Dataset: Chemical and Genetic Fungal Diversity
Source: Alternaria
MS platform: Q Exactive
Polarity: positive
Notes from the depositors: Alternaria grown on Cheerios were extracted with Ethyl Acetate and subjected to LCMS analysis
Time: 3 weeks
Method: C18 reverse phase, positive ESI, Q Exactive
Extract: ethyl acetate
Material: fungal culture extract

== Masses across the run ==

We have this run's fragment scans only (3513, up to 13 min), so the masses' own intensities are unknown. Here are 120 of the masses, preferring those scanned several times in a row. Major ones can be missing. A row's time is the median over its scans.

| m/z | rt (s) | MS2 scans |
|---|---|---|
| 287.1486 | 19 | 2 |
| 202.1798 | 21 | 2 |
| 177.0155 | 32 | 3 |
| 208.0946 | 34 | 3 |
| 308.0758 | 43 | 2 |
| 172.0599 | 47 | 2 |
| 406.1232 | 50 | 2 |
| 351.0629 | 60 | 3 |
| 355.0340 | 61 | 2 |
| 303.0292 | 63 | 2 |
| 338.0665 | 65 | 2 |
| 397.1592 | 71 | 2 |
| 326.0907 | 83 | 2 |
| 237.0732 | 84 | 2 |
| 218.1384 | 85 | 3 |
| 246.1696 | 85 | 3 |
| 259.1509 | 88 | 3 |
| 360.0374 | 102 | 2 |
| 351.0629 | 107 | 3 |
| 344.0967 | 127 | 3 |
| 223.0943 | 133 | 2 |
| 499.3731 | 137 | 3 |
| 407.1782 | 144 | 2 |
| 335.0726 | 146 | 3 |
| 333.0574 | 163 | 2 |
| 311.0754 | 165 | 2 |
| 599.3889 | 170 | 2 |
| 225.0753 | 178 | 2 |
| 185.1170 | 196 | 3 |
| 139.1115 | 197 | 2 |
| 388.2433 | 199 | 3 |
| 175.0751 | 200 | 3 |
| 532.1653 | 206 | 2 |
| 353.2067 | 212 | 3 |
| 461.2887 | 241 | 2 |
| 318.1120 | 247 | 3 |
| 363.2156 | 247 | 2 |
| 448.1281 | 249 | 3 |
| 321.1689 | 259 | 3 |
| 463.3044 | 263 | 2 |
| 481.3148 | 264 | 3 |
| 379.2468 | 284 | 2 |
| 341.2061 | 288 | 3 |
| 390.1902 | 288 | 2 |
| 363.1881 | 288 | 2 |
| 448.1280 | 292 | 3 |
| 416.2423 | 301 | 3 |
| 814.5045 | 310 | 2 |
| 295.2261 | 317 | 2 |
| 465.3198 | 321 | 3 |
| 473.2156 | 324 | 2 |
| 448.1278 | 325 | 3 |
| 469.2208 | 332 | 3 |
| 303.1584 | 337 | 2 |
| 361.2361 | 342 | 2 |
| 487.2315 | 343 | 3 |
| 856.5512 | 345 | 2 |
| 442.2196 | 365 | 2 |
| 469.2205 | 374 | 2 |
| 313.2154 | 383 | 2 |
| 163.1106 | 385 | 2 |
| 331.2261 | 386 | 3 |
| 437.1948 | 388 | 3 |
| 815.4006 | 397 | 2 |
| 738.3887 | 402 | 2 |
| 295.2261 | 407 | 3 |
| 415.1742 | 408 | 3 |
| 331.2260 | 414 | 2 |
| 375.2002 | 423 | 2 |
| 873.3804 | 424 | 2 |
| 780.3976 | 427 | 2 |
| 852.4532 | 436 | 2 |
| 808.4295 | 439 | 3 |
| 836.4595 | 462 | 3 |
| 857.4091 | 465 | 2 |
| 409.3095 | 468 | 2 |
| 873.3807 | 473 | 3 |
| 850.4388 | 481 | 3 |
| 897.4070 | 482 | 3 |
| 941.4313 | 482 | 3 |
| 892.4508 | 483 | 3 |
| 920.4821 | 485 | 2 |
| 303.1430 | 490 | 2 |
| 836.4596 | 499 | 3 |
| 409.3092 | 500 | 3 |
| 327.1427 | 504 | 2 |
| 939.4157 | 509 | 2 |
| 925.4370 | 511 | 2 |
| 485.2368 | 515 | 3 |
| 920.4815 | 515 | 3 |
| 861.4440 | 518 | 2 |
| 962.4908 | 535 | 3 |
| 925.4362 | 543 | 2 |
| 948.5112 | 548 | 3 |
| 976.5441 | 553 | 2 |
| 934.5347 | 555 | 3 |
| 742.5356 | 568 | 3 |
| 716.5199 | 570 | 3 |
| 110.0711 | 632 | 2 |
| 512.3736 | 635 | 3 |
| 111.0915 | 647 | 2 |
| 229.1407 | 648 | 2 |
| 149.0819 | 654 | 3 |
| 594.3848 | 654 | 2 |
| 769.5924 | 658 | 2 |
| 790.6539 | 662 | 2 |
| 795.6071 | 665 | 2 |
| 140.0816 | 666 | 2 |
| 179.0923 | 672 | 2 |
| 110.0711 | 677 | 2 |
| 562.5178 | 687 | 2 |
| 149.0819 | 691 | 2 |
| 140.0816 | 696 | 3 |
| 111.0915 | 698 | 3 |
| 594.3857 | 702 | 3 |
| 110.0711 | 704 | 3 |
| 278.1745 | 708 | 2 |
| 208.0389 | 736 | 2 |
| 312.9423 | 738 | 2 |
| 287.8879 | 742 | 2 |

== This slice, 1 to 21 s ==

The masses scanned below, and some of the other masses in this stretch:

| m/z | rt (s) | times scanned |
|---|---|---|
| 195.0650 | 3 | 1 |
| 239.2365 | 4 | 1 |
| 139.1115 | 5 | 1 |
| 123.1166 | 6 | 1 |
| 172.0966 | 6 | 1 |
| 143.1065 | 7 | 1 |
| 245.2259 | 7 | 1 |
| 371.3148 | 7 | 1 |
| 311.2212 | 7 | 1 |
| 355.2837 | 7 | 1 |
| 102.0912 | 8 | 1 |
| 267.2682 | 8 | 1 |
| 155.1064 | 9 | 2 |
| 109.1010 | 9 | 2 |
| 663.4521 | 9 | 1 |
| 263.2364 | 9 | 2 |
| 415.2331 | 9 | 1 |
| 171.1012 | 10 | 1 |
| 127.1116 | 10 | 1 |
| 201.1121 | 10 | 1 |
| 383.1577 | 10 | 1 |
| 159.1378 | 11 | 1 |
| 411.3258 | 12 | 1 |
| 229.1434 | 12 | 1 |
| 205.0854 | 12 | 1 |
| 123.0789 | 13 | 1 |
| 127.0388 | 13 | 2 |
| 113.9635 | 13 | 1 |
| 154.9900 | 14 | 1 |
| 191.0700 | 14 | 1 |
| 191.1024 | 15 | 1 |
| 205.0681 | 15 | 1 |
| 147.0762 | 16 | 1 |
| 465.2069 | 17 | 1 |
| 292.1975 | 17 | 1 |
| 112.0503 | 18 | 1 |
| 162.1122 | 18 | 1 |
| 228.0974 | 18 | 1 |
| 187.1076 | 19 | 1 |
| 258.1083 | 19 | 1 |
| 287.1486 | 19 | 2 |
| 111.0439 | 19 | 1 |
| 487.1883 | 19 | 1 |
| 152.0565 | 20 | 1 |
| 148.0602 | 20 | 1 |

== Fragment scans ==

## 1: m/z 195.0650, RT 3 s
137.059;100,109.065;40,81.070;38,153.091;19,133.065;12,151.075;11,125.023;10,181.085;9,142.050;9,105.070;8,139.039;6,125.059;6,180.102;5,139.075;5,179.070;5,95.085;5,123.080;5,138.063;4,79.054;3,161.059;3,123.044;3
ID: C10H11O4+; most likely C10H10O4 as [M+H]+. No structure assigned. Estimated probability 0.77.
Assigned peaks: m/z 151.075 C9H11O2+ (CO2 lost) | m/z 139.075 C8H11O2+ (C2O2 lost) | m/z 139.039 C7H7O3+ (C3H4O lost) | m/z 137.059 C8H9O2+ (C2H2O2 lost) | m/z 133.065 C9H9O+ (CH2O3 lost) | m/z 125.059 C7H9O2+ (C3H2O2 lost) | m/z 125.023 C6H5O3+ (C4H6O lost) | m/z 123.080 C8H11O+ (C2O3 lost) | m/z 109.065 C7H9O+ (C3H2O3 lost) | m/z 105.070 C8H9+ (C2H2O4 lost) | m/z 95.085 C7H11+ (C3O4 lost) | m/z 81.070 C6H9+ (C4H2O4 lost)

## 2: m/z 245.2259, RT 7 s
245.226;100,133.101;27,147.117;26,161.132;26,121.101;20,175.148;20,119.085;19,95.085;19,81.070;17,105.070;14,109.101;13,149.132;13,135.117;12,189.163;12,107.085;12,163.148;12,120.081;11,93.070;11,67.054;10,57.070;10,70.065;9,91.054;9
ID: Neutral losses: C4H8 to 189.163. Low-mass fragments fit 163.148 C12H19+, 161.132 C12H17+, 149.132 C11H17+, 147.117 C11H15+, 135.117 C10H15+, 133.101 C10H13+, 121.101 C9H13+, 119.085 C9H11+, 109.101 C8H13+, 107.085 C8H11+, 105.070 C8H9+, 95.085 C7H11+, 93.070 C7H9+, 91.054 C7H7+, 81.070 C6H9+, 67.054 C5H7+, 57.070 C4H9+. No confident formula. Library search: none.

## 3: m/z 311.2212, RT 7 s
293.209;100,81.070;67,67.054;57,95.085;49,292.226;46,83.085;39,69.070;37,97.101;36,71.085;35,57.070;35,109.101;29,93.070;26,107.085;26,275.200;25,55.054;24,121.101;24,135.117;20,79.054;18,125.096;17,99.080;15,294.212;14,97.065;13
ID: Composition C18H31O4+; not identified further. Estimated probability 1.00.
Assigned peaks: m/z 275.200 C18H27O2+ (2 H2O lost) | m/z 135.117 C10H15+ (C8H16O4 lost) | m/z 125.096 C8H13O+ (C10H18O3 lost) | m/z 121.101 C9H13+ (C9H18O4 lost) | m/z 109.101 C8H13+ | m/z 107.085 C8H11+ | m/z 99.080 C6H11O+ | m/z 97.101 C7H13+ | m/z 97.065 C6H9O+ | m/z 95.085 C7H11+ | m/z 93.070 C7H9+ | m/z 83.085 C6H11+ | m/z 81.070 C6H9+ | m/z 79.054 C6H7+ | m/z 71.085 C5H11+ | m/z 69.070 C5H9+ | m/z 67.054 C5H7+ | m/z 57.070 C4H9+ | m/z 55.054 C4H7+

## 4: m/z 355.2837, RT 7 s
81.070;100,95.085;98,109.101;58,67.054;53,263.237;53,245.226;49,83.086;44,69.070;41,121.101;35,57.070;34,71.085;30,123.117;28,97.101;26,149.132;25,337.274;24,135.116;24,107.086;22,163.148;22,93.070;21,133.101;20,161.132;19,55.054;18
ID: C21H39O4+; most likely C21H38O4 as [M+H]+. No structure assigned. Estimated probability 0.97.
Assigned peaks: m/z 337.274 C21H37O3+ (H2O lost) | m/z 263.237 C18H31O+ (C3H8O3 lost) | m/z 245.226 C18H29+ | m/z 163.148 C12H19+ (C9H20O4 lost) | m/z 161.132 C12H17+ | m/z 149.132 C11H17+ | m/z 135.116 C10H15+ | m/z 133.101 C10H13+ | m/z 123.117 C9H15+ | m/z 121.101 C9H13+ | m/z 109.101 C8H13+ | m/z 107.086 C8H11+ | m/z 97.101 C7H13+ | m/z 95.085 C7H11+ | m/z 93.070 C7H9+ | m/z 83.086 C6H11+ | m/z 81.070 C6H9+ | m/z 71.085 C5H11+ | m/z 69.070 C5H9+ | m/z 67.054 C5H7+ | m/z 57.070 C4H9+ | m/z 55.054 C4H7+

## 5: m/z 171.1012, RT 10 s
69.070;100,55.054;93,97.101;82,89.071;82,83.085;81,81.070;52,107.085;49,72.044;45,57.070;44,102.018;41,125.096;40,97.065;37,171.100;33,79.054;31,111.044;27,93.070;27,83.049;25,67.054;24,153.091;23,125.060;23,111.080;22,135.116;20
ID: Neutral losses: H2O to 153.091, CH2O2 to 125.096, CH2O2 + H2O to 107.085, C2H2O3 to 97.101. Low-mass fragments fit 125.096 C8H13O+, 125.060 C7H9O2+, 111.080 C7H11O+, 111.044 C6H7O2+, 107.085 C8H11+, 97.101 C7H13+, 97.065 C6H9O+, 93.070 C7H9+, 83.085 C6H11+, 83.049 C5H7O+, 81.070 C6H9+, 79.054 C6H7+, 69.070 C5H9+, 67.054 C5H7+, 57.070 C4H9+, 55.054 C4H7+. No confident formula. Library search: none.

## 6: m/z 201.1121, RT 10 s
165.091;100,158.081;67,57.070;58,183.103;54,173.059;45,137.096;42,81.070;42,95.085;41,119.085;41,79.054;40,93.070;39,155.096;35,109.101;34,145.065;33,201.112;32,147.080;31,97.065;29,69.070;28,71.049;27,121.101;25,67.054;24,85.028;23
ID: C10H17O4+; most likely C10H16O4 as [M+H]+. No structure assigned. Estimated probability 0.87.
Assigned peaks: m/z 201.112 precursor | m/z 165.091 C10H13O2+ (2 H2O lost) | m/z 147.080 C10H11O+ (3 H2O lost) | m/z 137.096 C9H13O+ (CH2O2 + H2O lost) | m/z 121.101 C9H13+ (CH4O4 lost) | m/z 119.085 C9H11+ | m/z 109.101 C8H13+ (C2H4O4 lost) | m/z 97.065 C6H9O+ (C4H8O3 lost) | m/z 95.085 C7H11+ (C3H6O4 lost) | m/z 93.070 C7H9+ (C3H8O4 lost) | m/z 85.028 C4H5O2+ (C6H12O2 lost) | m/z 81.070 C6H9+ (C4H8O4 lost) | m/z 79.054 C6H7+ (C4H10O4 lost) | m/z 71.049 C4H7O+ (C6H10O3 lost) | m/z 69.070 C5H9+ (C5H8O4 lost) | m/z 67.054 C5H7+ (C5H10O4 lost) | m/z 57.070 C4H9+ (C6H8O4 lost)

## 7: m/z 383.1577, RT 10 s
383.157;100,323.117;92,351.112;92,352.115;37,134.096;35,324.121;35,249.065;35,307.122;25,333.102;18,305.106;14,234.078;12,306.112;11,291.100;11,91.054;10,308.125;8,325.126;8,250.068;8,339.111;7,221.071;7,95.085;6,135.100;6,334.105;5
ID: Low-mass fragments fit 134.096 C9H12N+, 95.085 C7H11+, 91.054 C7H7+. No confident formula. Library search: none.

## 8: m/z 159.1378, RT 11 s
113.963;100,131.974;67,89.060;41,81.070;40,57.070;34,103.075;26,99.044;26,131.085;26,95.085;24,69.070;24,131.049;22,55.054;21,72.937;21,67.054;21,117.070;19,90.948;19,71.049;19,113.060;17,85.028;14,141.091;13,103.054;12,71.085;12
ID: C9H19O2+; most likely C9H18O2 as [M+H]+. No structure assigned.

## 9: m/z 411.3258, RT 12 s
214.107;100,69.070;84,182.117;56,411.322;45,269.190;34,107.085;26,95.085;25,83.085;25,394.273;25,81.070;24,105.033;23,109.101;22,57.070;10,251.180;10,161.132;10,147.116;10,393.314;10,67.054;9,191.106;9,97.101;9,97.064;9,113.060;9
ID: Composition C28H43O2+; not identified further. A better scan would help confirm this. Estimated probability 0.91.
Assigned peaks: m/z 411.322 precursor | m/z 393.314 C28H41O+ (H2O lost) | m/z 269.190 C19H25O+ (C9H18O lost) | m/z 251.180 C19H23+ (C9H20O2 lost) | m/z 191.106 C12H15O2+ | m/z 161.132 C12H17+ | m/z 147.116 C11H15+ | m/z 113.060 C6H9O2+ | m/z 109.101 C8H13+ | m/z 107.085 C8H11+ | m/z 105.033 C7H5O+ | m/z 97.101 C7H13+ | m/z 97.064 C6H9O+ | m/z 95.085 C7H11+ | m/z 83.085 C6H11+ | m/z 81.070 C6H9+ | m/z 69.070 C5H9+ | m/z 67.054 C5H7+ | m/z 57.070 C4H9+

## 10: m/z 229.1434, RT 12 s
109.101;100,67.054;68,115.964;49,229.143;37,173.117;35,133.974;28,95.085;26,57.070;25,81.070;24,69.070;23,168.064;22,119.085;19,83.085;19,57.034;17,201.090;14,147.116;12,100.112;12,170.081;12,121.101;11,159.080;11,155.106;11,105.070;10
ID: C12H21O4+; most likely C12H20O4 as [M+H]+. No structure assigned. Estimated probability 0.80.
Assigned peaks: m/z 229.143 precursor | m/z 173.117 C9H17O3+ (C3H4O lost) | m/z 159.080 C11H11O+ | m/z 155.106 C9H15O2+ (C3H6O2 lost) | m/z 147.116 C11H15+ | m/z 121.101 C9H13+ (C3H8O4 lost) | m/z 119.085 C9H11+ | m/z 109.101 C8H13+ (C4H8O4 lost) | m/z 105.070 C8H9+ | m/z 95.085 C7H11+ (C5H10O4 lost) | m/z 83.085 C6H11+ (C6H10O4 lost) | m/z 81.070 C6H9+ (C6H12O4 lost) | m/z 69.070 C5H9+ (C7H12O4 lost) | m/z 67.054 C5H7+ (C7H14O4 lost) | m/z 57.070 C4H9+ (C8H12O4 lost) | m/z 57.034 C3H5O+ (C9H16O3 lost)

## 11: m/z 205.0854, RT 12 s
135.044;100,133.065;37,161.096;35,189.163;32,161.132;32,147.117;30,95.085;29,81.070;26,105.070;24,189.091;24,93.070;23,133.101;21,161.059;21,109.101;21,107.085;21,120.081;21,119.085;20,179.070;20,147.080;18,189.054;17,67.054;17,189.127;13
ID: Neutral losses: CO2 to 161.096, C3H2O3 to 119.085. Formula candidates: C12H13O3+ 0.62. Under C12H13O3+: peaks explained: 189.054 C11H9O3+, 179.070 C10H11O3+, 161.096 C11H13O+, 161.059 C10H9O2+, 147.080 C10H11O+, 135.044 C8H7O2+, 133.101 C10H13+, 133.065 C9H9O+, 119.085 C9H11+, 107.085 C8H11+, 105.070 C8H9+, 93.070 C7H9+, 81.070 C6H9+, 67.054 C5H7+. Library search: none.

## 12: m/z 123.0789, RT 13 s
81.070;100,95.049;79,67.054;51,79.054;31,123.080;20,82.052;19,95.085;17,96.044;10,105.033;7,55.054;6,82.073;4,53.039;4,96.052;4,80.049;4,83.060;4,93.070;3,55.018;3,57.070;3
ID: Low-mass fragments fit 95.085 C7H11+, 95.049 C6H7O+, 81.070 C6H9+, 79.054 C6H7+, 67.054 C5H7+, 55.054 C4H7+. No confident formula. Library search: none.

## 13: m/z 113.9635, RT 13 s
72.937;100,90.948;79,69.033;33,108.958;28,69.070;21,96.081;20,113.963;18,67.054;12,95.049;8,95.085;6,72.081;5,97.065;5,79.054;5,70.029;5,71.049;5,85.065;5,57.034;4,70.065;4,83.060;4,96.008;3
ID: Reads as iron adduct ion (FeC2H4NO+). Estimated probability 0.97.

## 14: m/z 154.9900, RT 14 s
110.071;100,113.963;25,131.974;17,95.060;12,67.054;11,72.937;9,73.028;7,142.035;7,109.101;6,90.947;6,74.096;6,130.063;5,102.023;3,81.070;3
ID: Likely inorganic or metal-containing ion. A better scan would help confirm this. Estimated probability 0.78.

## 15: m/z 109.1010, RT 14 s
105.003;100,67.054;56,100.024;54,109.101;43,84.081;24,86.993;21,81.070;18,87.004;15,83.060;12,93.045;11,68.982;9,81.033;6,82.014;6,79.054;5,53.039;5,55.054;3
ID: Neutral losses: C2H4 to 81.070, C3H6 to 67.054. Low-mass fragments fit 81.070 C6H9+, 67.054 C5H7+. No confident formula. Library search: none.

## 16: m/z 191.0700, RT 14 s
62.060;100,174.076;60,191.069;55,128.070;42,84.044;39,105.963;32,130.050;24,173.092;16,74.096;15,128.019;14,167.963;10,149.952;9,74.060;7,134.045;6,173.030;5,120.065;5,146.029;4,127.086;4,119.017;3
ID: Best ion formula, uncertain: C11H11O3+. A better scan would help confirm this. Some main peaks are unassigned, so the spectrum may be mixed.

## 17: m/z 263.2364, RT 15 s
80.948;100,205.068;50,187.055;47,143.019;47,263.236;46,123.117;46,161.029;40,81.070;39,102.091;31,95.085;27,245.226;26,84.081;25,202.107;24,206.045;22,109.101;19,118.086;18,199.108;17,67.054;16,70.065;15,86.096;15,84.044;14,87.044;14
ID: Neutral losses: H2O to 245.226. Low-mass fragments fit 123.117 C9H15+, 109.101 C8H13+, 95.085 C7H11+, 81.070 C6H9+, 67.054 C5H7+. No confident formula. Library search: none.

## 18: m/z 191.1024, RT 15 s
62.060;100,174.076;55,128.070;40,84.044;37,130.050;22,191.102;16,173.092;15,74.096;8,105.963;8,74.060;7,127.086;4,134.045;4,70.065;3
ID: [M+H]+ of C7H14N2O4; best candidate, uncertain: n5-(2-hydroxyethyl)-l-glutamine, NC(CCC(=O)NCCO)C(=O)O. Estimated probability 0.64.
Ranked candidates for C7H14N2O4 [M+H]+: n5-(2-hydroxyethyl)-l-glutamine, NC(CCC(=O)NCCO)C(=O)O: 0.64 | 2-amino-5-(2-aminoethoxy)-5-oxopentanoic acid, NCCOC(=O)CCC(N)C(=O)O: 0.12 | none of these: 0.24
Assigned peaks: m/z 191.102 precursor | m/z 174.076 C7H12NO4+ (NH3 lost) | m/z 173.092 C7H13N2O3+ (H2O lost) | m/z 130.050 C5H8NO3+ (C2H7NO lost) | m/z 128.070 C6H10NO2+ (CH5NO2 lost) | m/z 127.086 C6H11N2O+ (CH2O2 + H2O lost) | m/z 84.044 C4H6NO+ (C3H9NO3 lost) | m/z 74.096 C4H12N+ (C3H3NO4 lost) | m/z 74.060 C3H8NO+ (C4H7NO3 lost) | m/z 62.060 C2H8NO+ (C5H7NO3 lost)

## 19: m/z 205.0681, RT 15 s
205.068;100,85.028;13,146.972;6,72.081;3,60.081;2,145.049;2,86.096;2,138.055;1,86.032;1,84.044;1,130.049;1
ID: Low-mass fragments fit 138.055 C7H8NO2+. No confident formula. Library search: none.

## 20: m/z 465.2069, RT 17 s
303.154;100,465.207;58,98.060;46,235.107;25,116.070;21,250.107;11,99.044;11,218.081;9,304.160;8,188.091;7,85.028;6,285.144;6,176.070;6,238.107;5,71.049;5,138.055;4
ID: [M+H]+ of C19H32N2O11; a weak lead is COC1=C(NC(CCC(N)=O)COC2OC(CO)C(O)C(O)C2O)CC(O)(CO)CC1=O or something close to it. Estimated probability 0.52.
Ranked candidates for C19H32N2O11 [M+H]+: COC1=C(NC(CCC(N)=O)COC2OC(CO)C(O)C(O)C2O)CC(O)(CO)CC1=O: 0.26 | COC1=C(NC(CCC(N)=O)COC2C(CO)OC(O)C(O)C2O)CC(O)(CO)CC1=O: 0.13 | none of these: 0.61
Assigned peaks: m/z 465.207 precursor | m/z 303.154 C13H23N2O6+ (C6H10O5 lost) | m/z 285.144 C13H21N2O5+ (C6H12O6 lost) | m/z 250.107 C13H16NO4+ | m/z 238.107 C12H16NO4+ | m/z 235.107 C12H15N2O3+ | m/z 218.081 C12H12NO3+ | m/z 188.091 C8H14NO4+ | m/z 176.070 C10H10NO2+ | m/z 116.070 C5H10NO2+ | m/z 99.044 C5H7O2+ | m/z 98.060 C5H8NO+ | m/z 85.028 C4H5O2+ | m/z 71.049 C4H7O+

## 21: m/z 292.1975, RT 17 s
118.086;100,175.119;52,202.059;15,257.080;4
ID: Low-mass fragments fit 118.086 C5H12NO2+. No confident formula. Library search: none.

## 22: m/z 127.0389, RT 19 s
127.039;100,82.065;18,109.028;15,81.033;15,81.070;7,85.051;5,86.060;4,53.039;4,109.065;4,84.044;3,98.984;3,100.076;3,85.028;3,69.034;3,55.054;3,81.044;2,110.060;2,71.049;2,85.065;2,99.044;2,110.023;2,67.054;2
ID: Composition C6H7O3+; not identified further.

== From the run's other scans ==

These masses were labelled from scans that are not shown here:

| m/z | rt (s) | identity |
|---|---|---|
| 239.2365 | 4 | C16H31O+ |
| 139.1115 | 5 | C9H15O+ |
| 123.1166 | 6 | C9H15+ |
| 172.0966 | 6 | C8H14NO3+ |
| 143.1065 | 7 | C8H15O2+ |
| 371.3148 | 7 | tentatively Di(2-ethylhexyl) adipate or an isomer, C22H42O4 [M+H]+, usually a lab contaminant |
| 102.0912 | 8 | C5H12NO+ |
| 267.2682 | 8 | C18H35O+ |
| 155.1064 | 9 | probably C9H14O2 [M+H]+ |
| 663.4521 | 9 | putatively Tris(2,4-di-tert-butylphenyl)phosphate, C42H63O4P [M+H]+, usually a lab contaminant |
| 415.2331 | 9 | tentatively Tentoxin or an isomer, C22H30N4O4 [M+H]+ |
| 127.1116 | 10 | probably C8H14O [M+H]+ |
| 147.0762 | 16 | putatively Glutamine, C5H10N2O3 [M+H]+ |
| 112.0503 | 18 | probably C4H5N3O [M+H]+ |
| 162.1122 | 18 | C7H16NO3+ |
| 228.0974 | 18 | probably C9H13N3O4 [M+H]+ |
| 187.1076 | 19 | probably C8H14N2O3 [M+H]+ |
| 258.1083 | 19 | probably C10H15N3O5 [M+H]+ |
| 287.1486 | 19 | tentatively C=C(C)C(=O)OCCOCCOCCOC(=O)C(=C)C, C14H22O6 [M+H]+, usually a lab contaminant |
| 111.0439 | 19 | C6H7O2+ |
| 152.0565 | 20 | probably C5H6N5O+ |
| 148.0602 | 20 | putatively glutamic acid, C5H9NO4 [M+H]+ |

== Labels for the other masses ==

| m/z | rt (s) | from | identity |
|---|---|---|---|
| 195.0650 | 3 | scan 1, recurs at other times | probably C10H10O4 [M+H]+ (perhaps background, or a peak's tail) |
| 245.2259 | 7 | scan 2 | not assigned |
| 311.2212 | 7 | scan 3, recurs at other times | C18H31O4+ (perhaps background, or a peak's tail) |
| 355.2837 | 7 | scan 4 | probably C21H38O4 [M+H]+ |
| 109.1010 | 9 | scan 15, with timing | probably [M+H-H2O]+ of the molecule that gives 127.1116 (C8H14O) |
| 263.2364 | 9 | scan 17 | not assigned |
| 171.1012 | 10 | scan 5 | not assigned |
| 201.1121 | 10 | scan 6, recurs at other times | probably C10H16O4 [M+H]+ (perhaps background, or a peak's tail) |
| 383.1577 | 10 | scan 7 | not assigned |
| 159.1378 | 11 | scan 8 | probably C9H18O2 [M+H]+ |
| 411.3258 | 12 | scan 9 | probably C28H43O2+ |
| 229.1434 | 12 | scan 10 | probably C12H20O4 [M+H]+ |
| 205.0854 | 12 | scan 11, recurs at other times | not assigned (perhaps background, or a peak's tail) |
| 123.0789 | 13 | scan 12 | not assigned |
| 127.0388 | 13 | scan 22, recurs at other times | probably C6H7O3+ (perhaps background, or a peak's tail) |
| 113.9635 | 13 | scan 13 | probably an iron adduct ion |
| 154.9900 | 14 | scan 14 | probably an inorganic or metal-containing ion |
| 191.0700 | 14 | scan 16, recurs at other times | tentatively C11H11O3+ (the spectrum may be mixed) (perhaps background, or a peak's tail) |
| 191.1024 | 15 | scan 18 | tentatively n5-(2-hydroxyethyl)-l-glutamine, C7H14N2O4 [M+H]+ |
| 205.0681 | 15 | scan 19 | not assigned |
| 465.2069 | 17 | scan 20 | tentatively COC1=C(NC(CCC(N)=O)COC2OC(CO)C(O)C(O)C2O)CC(O)(CO)CC1=O or an isomer, C19H32N2O11 [M+H]+ |
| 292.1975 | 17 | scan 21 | not assigned |
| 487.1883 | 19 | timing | probably [M+Na]+ of the molecule that gives 465.2069 (C19H32N2O11) |

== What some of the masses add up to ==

- At 10 s, 2 masses probably come from one molecule, C8H14O: 127.1116 [M+H]+ and 109.1010 [M+H-H2O]+.
- At 17 s, 2 masses probably come from one molecule, tentatively COC1=C(NC(CCC(N)=O)COC2OC(CO)C(O)C(O)C2O)CC(O)(CO)CC1=O or an isomer (C19H32N2O11): 465.2069 [M+H]+ and 487.1883 [M+Na]+.